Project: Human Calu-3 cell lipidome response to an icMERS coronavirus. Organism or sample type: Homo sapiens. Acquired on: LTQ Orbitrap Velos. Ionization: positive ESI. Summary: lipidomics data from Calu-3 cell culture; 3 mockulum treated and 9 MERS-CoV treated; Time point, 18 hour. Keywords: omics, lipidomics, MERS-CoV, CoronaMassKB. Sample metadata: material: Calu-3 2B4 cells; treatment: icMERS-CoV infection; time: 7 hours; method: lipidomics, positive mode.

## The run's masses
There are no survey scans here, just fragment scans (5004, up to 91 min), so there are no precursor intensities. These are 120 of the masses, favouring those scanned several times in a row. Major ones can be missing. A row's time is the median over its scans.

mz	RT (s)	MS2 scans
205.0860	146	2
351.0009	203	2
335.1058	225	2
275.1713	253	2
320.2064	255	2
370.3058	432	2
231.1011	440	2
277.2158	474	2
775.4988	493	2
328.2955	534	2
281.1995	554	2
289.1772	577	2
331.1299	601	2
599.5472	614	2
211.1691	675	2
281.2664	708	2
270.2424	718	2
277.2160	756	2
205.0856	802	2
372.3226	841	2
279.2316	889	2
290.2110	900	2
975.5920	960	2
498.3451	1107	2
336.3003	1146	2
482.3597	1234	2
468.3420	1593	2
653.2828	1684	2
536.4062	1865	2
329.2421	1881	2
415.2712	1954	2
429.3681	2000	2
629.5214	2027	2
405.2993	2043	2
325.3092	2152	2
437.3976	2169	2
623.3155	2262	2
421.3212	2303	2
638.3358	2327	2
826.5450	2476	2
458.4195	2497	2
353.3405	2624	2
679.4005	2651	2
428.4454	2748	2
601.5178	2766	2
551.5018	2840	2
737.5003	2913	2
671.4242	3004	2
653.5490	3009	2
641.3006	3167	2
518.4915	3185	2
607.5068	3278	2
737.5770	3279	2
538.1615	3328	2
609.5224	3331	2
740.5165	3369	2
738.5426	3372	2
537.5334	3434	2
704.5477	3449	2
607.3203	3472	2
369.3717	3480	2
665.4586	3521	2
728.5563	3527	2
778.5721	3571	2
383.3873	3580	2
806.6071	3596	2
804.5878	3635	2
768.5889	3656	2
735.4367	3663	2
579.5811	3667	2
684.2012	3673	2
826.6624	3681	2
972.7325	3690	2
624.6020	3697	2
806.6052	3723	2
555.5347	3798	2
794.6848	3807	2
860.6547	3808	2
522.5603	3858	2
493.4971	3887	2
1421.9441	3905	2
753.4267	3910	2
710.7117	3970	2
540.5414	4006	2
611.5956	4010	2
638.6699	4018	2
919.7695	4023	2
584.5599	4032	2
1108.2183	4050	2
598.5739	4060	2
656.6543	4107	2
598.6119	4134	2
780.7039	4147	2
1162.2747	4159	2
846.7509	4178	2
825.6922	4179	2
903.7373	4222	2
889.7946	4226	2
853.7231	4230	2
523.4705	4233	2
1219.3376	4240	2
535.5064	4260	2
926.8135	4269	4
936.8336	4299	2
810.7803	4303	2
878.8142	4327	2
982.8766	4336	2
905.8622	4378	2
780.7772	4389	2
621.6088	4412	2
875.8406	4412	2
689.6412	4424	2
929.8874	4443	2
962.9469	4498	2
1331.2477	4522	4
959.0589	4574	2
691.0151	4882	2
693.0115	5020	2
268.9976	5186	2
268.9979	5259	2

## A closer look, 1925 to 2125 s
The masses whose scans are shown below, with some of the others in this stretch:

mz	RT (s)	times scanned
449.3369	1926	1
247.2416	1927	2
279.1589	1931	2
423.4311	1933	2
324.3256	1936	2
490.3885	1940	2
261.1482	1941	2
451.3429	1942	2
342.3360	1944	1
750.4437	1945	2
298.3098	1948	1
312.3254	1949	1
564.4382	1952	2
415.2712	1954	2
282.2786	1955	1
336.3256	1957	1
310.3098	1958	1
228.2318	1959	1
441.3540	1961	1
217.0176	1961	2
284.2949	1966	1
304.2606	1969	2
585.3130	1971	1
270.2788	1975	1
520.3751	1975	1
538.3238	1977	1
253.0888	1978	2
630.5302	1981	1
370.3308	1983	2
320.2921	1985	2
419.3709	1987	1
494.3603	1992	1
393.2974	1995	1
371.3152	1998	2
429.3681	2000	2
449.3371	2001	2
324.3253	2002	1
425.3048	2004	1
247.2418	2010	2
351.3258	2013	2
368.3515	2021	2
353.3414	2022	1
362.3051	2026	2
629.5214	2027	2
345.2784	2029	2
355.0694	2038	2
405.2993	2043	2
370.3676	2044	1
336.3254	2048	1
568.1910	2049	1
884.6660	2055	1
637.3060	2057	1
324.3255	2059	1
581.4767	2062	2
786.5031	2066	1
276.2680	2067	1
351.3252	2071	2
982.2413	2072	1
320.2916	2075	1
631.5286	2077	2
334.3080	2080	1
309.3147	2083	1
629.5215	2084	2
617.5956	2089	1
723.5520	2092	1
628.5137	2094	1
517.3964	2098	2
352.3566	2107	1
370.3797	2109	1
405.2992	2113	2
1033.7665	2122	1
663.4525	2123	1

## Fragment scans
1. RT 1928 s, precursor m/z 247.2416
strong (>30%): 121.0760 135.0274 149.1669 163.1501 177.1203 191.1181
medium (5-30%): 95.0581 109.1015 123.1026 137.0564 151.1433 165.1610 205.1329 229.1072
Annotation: Composition C18H31+; not identified further. This scan alone may not settle the call. Some main peaks are unassigned, so the spectrum may be mixed.

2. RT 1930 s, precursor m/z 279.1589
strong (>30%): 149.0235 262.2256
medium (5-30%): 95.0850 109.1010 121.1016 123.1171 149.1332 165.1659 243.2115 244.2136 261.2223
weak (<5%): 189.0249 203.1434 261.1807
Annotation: C16H23O4+; most likely C16H22O4 as [M+H]+. No structure assigned. Likely class: Benzene and substituted derivatives. This scan alone may not settle the call.
Candidates for C16H22O4 [M+H]+, with the chance of each: Dibutyl phthalate, CCCCOC(=O)c1ccccc1C(=O)OCCCC: 0.27; Octyl hydrogen phthalate, CCCCCCCCOC(=O)c1ccccc1C(=O)O: 0.03; Diisobutyl phthalate, CC(C)COC(=O)c1ccccc1C(=O)OCC(C)C: 0.03; something else: 0.67
Peak formulas, by exact mass: 203.1434 C14H19O+; 149.1332 C11H17+; 149.0235 C8H5O3+; 123.1171 C9H15+; 121.1016 C9H13+; 109.1010 C8H13+; 95.0850 C7H11+

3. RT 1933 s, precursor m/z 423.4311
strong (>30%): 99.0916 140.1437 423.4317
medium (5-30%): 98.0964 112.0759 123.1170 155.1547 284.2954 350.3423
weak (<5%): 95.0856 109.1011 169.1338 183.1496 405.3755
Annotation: Tentatively N-(2,2,6,6-tetramethylpiperidin-4-yl)octadecanamide, CCCCCCCCCCCCCCCCCC(=O)NC1CC(C)(C)NC(C)(C)C1 or a related isomer (C27H54N2O, [M+H]+).
Peak formulas, by exact mass: 423.4317 C27H55N2O+ (precursor); 350.3423 C23H44NO+; 284.2954 C18H38NO+; 183.1496 C10H19N2O+; 169.1338 C9H17N2O+; 155.1547 C9H19N2+; 140.1437 C9H18N+; 123.1170 C9H15+; 112.0759 C6H10NO+; 109.1011 C8H13+; 99.0916 C5H11N2+; 98.0964 C6H12N+

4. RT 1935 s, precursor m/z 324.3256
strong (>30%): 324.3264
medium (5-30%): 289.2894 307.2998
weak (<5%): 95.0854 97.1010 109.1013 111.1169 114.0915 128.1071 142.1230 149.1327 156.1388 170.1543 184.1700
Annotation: C21H42NO+; most likely C21H41NO as [M+H]+. No structure assigned. Likely class: Fatty Acyls.
Peak formulas, by exact mass: 324.3264 C21H42NO+ (precursor); 307.2998 C21H39O+; 289.2894 C21H37+; 184.1700 C11H22NO+; 170.1543 C10H20NO+; 156.1388 C9H18NO+; 149.1327 C11H17+; 142.1230 C8H16NO+; 128.1071 C7H14NO+; 114.0915 C6H12NO+; 111.1169 C8H15+; 109.1013 C8H13+; 97.1010 C7H13+; 95.0854 C7H11+

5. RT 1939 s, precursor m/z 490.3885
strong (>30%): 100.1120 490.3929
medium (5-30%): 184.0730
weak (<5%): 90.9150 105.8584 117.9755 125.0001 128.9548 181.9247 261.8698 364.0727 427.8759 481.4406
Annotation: Best ion formula, uncertain: C30H52NO4+. This scan alone may not settle the call.

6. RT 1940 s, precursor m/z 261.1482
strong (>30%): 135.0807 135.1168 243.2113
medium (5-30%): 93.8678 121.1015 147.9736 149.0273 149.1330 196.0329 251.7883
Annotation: Best ion formula, uncertain: C16H21O3+.
Peak formulas, by exact mass: 149.1330 C11H17+; 135.1168 C10H15+; 135.0807 C9H11O+; 121.1015 C9H13+

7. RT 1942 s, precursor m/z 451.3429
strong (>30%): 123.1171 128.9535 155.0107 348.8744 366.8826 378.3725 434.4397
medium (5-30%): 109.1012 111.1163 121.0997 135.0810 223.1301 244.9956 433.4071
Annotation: Low-mass fragments fit 135.0810 C9H11O+, 123.1171 C9H15+, 111.1163 C8H15+, 109.1012 C8H13+. No confident formula. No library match.

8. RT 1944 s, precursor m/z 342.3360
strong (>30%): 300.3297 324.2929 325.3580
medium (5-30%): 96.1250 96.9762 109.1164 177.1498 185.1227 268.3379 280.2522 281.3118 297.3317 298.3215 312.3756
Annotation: Best ion formula, uncertain: C21H44NO2+. Some main peaks are unassigned, so the spectrum may be mixed.

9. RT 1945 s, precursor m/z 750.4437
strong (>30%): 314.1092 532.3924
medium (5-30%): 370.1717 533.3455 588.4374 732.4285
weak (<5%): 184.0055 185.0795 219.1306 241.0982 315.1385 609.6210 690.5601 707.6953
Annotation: C44H61N3NaO6+; most likely C44H61N3O6 as [M+Na]+. No structure assigned. This scan alone may not settle the call.
Candidates for C44H61N3O6 [M+Na]+, with the chance of each: CC(C)(C)c1cc(Cn2c(=O)n(Cc3cc(C(C)(C)C)c(O)c(C(C)(C)C)c3)c(=O)n(Cc3cc(C(C)(C)C)c(O)c(C(C)(C)C)c3)c2=O)ccc1O: 0.17; something else: 0.83
Peak formulas, by exact mass: 370.1717 C29H22+•; 315.1385 C22H19O2+; 314.1092 C25H14+•

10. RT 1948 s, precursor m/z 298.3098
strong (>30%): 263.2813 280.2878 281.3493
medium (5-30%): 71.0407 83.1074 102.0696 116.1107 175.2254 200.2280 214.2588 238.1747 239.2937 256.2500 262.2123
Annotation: Best ion formula, uncertain: C19H40NO+. Some main peaks are unassigned, so the spectrum may be mixed.

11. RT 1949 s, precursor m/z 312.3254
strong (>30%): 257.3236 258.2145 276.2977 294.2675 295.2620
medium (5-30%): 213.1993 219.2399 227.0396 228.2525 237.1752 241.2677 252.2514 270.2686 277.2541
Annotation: Best ion formula, uncertain: C20H42NO+. Some main peaks are unassigned, so the spectrum may be mixed.

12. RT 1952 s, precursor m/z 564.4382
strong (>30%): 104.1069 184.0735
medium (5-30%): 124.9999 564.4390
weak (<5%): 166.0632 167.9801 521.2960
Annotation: C30H63NO6P+; most likely C30H62NO6P as [M+H]+. No structure assigned. Likely class: Glycerophospholipids.
Peak formulas, by exact mass: 564.4390 C30H63NO6P+ (precursor); 184.0735 C5H15NO4P+; 124.9999 C2H6O4P+; 104.1069 C5H14NO+

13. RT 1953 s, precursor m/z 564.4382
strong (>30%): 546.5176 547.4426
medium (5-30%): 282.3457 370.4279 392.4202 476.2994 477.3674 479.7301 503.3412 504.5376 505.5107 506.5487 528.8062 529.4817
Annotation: Composition C30H63NO6P+; not identified further. This scan alone may not settle the call. Some main peaks are unassigned, so the spectrum may be mixed.

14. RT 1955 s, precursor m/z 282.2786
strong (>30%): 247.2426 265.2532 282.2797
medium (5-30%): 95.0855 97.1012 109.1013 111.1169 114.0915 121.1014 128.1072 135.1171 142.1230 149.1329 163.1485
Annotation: Tentatively the lipid FA 18:1 amide (C18H35NO, [M+H]+).
Peak formulas, by exact mass: 282.2797 C18H36NO+ (precursor); 265.2532 C18H33O+; 247.2426 C18H31+; 149.1329 C11H17+; 142.1230 C8H16NO+; 135.1171 C10H15+; 128.1072 C7H14NO+; 121.1014 C9H13+; 114.0915 C6H12NO+; 111.1169 C8H15+; 109.1013 C8H13+; 97.1012 C7H13+; 95.0855 C7H11+

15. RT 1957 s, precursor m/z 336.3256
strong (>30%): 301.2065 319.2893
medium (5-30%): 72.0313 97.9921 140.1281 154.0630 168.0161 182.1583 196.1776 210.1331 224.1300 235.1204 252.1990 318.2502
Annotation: Best ion formula, uncertain: C22H42NO+. This scan alone may not settle the call.

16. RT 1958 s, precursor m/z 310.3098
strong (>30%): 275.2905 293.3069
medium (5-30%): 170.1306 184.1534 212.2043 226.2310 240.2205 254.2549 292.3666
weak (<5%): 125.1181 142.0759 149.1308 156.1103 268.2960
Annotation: Best ion formula, uncertain: C20H40NO+.

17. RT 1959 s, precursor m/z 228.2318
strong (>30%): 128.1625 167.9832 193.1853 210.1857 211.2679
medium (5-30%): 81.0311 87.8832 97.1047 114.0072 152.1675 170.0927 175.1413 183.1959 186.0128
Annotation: Best ion formula, uncertain: C14H30NO+. This scan alone may not settle the call. Some main peaks are unassigned, so the spectrum may be mixed.

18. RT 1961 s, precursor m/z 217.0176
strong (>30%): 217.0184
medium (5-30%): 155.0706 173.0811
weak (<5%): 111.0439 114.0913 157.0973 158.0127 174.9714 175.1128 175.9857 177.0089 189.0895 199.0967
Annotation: No confident formula. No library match.

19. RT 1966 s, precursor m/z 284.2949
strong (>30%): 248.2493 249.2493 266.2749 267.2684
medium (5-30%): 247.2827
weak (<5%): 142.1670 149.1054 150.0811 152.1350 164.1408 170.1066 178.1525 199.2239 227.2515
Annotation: Best ion formula, uncertain: C18H38NO+. Some main peaks are unassigned, so the spectrum may be mixed.

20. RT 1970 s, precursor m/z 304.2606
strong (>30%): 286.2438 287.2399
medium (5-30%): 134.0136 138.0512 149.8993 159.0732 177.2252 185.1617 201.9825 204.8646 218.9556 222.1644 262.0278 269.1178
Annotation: Best ion formula, uncertain: C18H35NNaO+. This ion alone may not settle the call. Some main peaks are unassigned, so the spectrum may be mixed.

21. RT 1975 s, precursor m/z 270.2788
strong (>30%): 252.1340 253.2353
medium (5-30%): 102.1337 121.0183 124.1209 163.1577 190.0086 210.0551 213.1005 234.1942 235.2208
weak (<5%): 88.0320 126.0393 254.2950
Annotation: Best ion formula, uncertain: C17H36NO+. This scan alone may not settle the call. Some main peaks are unassigned, so the spectrum may be mixed.

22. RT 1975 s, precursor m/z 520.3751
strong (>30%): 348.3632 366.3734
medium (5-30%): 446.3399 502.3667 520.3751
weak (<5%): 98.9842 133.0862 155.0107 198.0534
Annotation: Likely the lipid LPC O-19:2 (C27H54NO6P, [M+H]+).
Peak formulas, by exact mass: 520.3751 C27H55NO6P+ (precursor); 502.3667 C27H53NO5P+; 446.3399 C24H49NO4P+; 366.3734 C24H48NO+; 348.3632 C24H46N+; 155.0107 C3H8O5P+

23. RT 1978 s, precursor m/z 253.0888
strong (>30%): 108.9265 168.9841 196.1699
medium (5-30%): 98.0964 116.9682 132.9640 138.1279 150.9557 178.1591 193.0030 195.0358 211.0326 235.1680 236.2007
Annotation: No confident formula. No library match.

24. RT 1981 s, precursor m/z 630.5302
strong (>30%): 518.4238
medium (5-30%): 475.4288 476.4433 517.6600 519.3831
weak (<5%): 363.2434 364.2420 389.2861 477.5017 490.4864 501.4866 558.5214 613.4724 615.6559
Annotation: Likely inorganic or metal-containing ion. This scan alone may not settle the call.

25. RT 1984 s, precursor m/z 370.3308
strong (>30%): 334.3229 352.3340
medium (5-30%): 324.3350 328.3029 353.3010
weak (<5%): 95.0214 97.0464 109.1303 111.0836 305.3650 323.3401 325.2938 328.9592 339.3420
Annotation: Composition C22H44NO3+; not identified further. This scan alone may not settle the call. Some main peaks are unassigned, so the spectrum may be mixed.

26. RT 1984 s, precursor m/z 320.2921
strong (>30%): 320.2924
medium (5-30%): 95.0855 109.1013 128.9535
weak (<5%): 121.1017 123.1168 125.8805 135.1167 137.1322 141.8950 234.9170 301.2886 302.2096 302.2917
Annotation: Best ion formula, uncertain: C19H39NNaO+. This ion alone may not settle the call.

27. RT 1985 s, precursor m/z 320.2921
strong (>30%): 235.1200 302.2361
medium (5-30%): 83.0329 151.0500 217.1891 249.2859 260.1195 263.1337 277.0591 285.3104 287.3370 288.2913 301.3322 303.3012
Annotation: Best ion formula, uncertain: C19H39NNaO+. This ion alone may not settle the call. Some main peaks are unassigned, so the spectrum may be mixed.

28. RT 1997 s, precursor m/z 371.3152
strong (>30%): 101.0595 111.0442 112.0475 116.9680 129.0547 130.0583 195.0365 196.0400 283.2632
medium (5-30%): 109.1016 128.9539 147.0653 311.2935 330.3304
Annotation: Best ion formula, uncertain: C22H43O4+.
Peak formulas, by exact mass: 311.2935 C20H39O2+; 283.2632 C18H35O2+; 147.0653 C6H11O4+; 129.0547 C6H9O3+; 111.0442 C6H7O2+; 109.1016 C8H13+; 101.0595 C5H9O2+

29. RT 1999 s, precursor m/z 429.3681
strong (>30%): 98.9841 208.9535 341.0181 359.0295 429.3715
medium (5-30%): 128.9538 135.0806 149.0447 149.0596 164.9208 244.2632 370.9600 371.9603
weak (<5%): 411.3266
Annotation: Likely siloxane background ion.

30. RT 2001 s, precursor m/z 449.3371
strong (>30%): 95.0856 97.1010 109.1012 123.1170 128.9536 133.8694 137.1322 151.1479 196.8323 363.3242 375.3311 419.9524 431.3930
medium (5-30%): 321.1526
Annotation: Best ion formula, uncertain: C26H45N2O4+.

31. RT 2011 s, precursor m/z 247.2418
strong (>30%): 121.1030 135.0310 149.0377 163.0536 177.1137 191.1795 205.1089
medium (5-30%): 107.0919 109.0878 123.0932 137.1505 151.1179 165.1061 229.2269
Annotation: Composition C18H31+; not identified further. This scan alone may not settle the call. Some main peaks are unassigned, so the spectrum may be mixed.

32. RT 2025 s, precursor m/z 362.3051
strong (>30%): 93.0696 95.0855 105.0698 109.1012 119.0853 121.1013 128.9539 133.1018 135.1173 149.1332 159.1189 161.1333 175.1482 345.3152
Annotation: Tentatively the lipid FA 23:5 (C23H36O2, [M+NH4]+).
Peak formulas, by exact mass: 175.1482 C13H19+; 161.1333 C12H17+; 149.1332 C11H17+; 135.1173 C10H15+; 133.1018 C10H13+; 121.1013 C9H13+; 119.0853 C9H11+; 109.1012 C8H13+; 105.0698 C8H9+; 95.0855 C7H11+; 93.0696 C7H9+

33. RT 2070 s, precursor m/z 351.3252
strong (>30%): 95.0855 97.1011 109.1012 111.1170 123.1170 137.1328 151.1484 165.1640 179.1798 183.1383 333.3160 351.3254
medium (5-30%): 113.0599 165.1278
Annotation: Composition C23H43O2+; not identified further.
Peak formulas, by exact mass: 351.3254 C23H43O2+ (precursor); 333.3160 C23H41O+; 183.1383 C11H19O2+; 179.1798 C13H23+; 165.1640 C12H21+; 165.1278 C11H17O+; 151.1484 C11H19+; 137.1328 C10H17+; 123.1170 C9H15+; 113.0599 C6H9O2+; 111.1170 C8H15+; 109.1012 C8H13+; 97.1011 C7H13+; 95.0855 C7H11+

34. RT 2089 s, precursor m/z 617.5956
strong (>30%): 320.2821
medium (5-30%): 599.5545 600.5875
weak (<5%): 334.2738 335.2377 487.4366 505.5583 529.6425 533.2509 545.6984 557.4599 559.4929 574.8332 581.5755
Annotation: Tentative formulas, best first: C40H77N2O2+, score 0.49. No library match.

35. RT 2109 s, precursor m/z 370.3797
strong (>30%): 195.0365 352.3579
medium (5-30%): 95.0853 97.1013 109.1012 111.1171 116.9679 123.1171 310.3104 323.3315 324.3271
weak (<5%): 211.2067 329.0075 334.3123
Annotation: Low-mass fragments fit 123.1171 C9H15+, 111.1171 C8H15+, 109.1012 C8H13+, 97.1013 C7H13+, 95.0853 C7H11+. No confident formula. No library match.

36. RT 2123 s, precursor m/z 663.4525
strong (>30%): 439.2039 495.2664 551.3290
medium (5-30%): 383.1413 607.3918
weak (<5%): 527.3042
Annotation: C42H63O4P, seen as [M+H]+. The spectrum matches Tris(2,4-di-tert-butylphenyl)phosphate, CC(C)(C)c1ccc(OP(=O)(Oc2ccc(C(C)(C)C)cc2C(C)(C)C)Oc2ccc(C(C)(C)C)cc2C(C)(C)C)c(C(C)(C)C)c1 (MSI level 2). Belongs to Organic acids and derivatives / Organic phosphoric acids and derivatives.
Peak formulas, by exact mass: 607.3918 C38H56O4P+; 551.3290 C34H48O4P+; 495.2664 C30H40O4P+; 439.2039 C26H32O4P+; 383.1413 C22H24O4P+

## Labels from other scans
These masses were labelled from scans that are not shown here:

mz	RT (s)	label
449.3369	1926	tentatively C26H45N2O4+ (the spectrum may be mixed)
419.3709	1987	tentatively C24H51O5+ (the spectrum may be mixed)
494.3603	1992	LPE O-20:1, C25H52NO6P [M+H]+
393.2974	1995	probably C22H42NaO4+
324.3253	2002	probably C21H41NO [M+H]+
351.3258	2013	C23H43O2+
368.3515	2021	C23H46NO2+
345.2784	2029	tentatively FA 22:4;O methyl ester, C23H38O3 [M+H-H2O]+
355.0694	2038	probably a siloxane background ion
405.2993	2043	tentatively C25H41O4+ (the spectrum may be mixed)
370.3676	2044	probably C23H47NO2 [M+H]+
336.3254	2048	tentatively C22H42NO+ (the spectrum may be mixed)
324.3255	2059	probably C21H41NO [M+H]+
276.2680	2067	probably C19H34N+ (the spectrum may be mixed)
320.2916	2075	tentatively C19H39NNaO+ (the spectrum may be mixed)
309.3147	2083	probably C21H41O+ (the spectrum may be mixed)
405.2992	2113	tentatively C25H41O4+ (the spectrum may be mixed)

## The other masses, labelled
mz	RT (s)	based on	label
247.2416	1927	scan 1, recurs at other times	probably C18H31+ (the spectrum may be mixed) (perhaps background, or a peak's tail)
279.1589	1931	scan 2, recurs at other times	probably C16H22O4 [M+H]+ (perhaps background, or a peak's tail)
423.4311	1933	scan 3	tentatively N-(2,2,6,6-tetramethylpiperidin-4-yl)octadecanamide or an isomer, C27H54N2O [M+H]+, usually a lab contaminant
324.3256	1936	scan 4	probably C21H41NO [M+H]+
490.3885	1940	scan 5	tentatively C30H52NO4+
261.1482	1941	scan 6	tentatively C16H21O3+
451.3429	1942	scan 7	unknown
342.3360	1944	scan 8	tentatively C21H44NO2+ (the spectrum may be mixed)
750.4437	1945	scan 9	probably C44H61N3O6 [M+Na]+
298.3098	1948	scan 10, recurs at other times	tentatively C19H40NO+ (the spectrum may be mixed) (perhaps background, or a peak's tail)
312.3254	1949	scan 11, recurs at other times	tentatively C20H42NO+ (the spectrum may be mixed) (perhaps background, or a peak's tail)
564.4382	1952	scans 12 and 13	probably C30H62NO6P [M+H]+
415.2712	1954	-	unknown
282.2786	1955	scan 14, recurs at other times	tentatively FA 18:1 amide, C18H35NO [M+H]+, usually a lab contaminant (perhaps background, or a peak's tail)
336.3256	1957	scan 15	tentatively C22H42NO+
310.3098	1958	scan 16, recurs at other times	tentatively C20H40NO+ (perhaps background, or a peak's tail)
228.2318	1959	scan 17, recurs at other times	tentatively C14H30NO+ (the spectrum may be mixed) (perhaps background, or a peak's tail)
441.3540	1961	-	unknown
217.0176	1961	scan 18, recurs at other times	unknown (perhaps background, or a peak's tail)
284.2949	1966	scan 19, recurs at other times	tentatively C18H38NO+ (the spectrum may be mixed) (perhaps background, or a peak's tail)
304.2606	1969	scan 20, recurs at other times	tentatively C18H35NNaO+ (the spectrum may be mixed) (perhaps background, or a peak's tail)
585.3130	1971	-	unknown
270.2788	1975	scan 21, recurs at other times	tentatively C17H36NO+ (the spectrum may be mixed) (perhaps background, or a peak's tail)
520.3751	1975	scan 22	likely LPC O-19:2, C27H54NO6P [M+H]+
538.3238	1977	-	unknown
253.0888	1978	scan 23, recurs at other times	unknown (perhaps background, or a peak's tail)
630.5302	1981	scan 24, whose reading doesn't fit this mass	unknown
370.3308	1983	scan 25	probably C22H44NO3+ (the spectrum may be mixed)
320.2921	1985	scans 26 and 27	tentatively C19H39NNaO+
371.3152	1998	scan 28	tentatively C22H43O4+
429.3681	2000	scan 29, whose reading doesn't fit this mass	unknown
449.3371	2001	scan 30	tentatively C26H45N2O4+
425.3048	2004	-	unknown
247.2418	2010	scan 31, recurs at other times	probably C18H31+ (the spectrum may be mixed) (perhaps background, or a peak's tail)
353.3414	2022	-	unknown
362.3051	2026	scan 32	tentatively FA 23:5, C23H36O2 [M+NH4]+
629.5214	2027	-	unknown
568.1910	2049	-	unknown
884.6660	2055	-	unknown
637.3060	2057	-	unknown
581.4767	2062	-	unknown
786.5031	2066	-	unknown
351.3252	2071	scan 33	C23H43O2+
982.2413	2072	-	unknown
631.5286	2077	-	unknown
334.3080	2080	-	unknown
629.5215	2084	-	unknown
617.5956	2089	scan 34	unknown
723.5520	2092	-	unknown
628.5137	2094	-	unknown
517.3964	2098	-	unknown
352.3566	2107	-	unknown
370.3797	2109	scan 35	unknown
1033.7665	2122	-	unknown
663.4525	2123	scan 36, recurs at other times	putatively Tris(2,4-di-tert-butylphenyl)phosphate, C42H63O4P [M+H]+, usually a lab contaminant (perhaps background, or a peak's tail)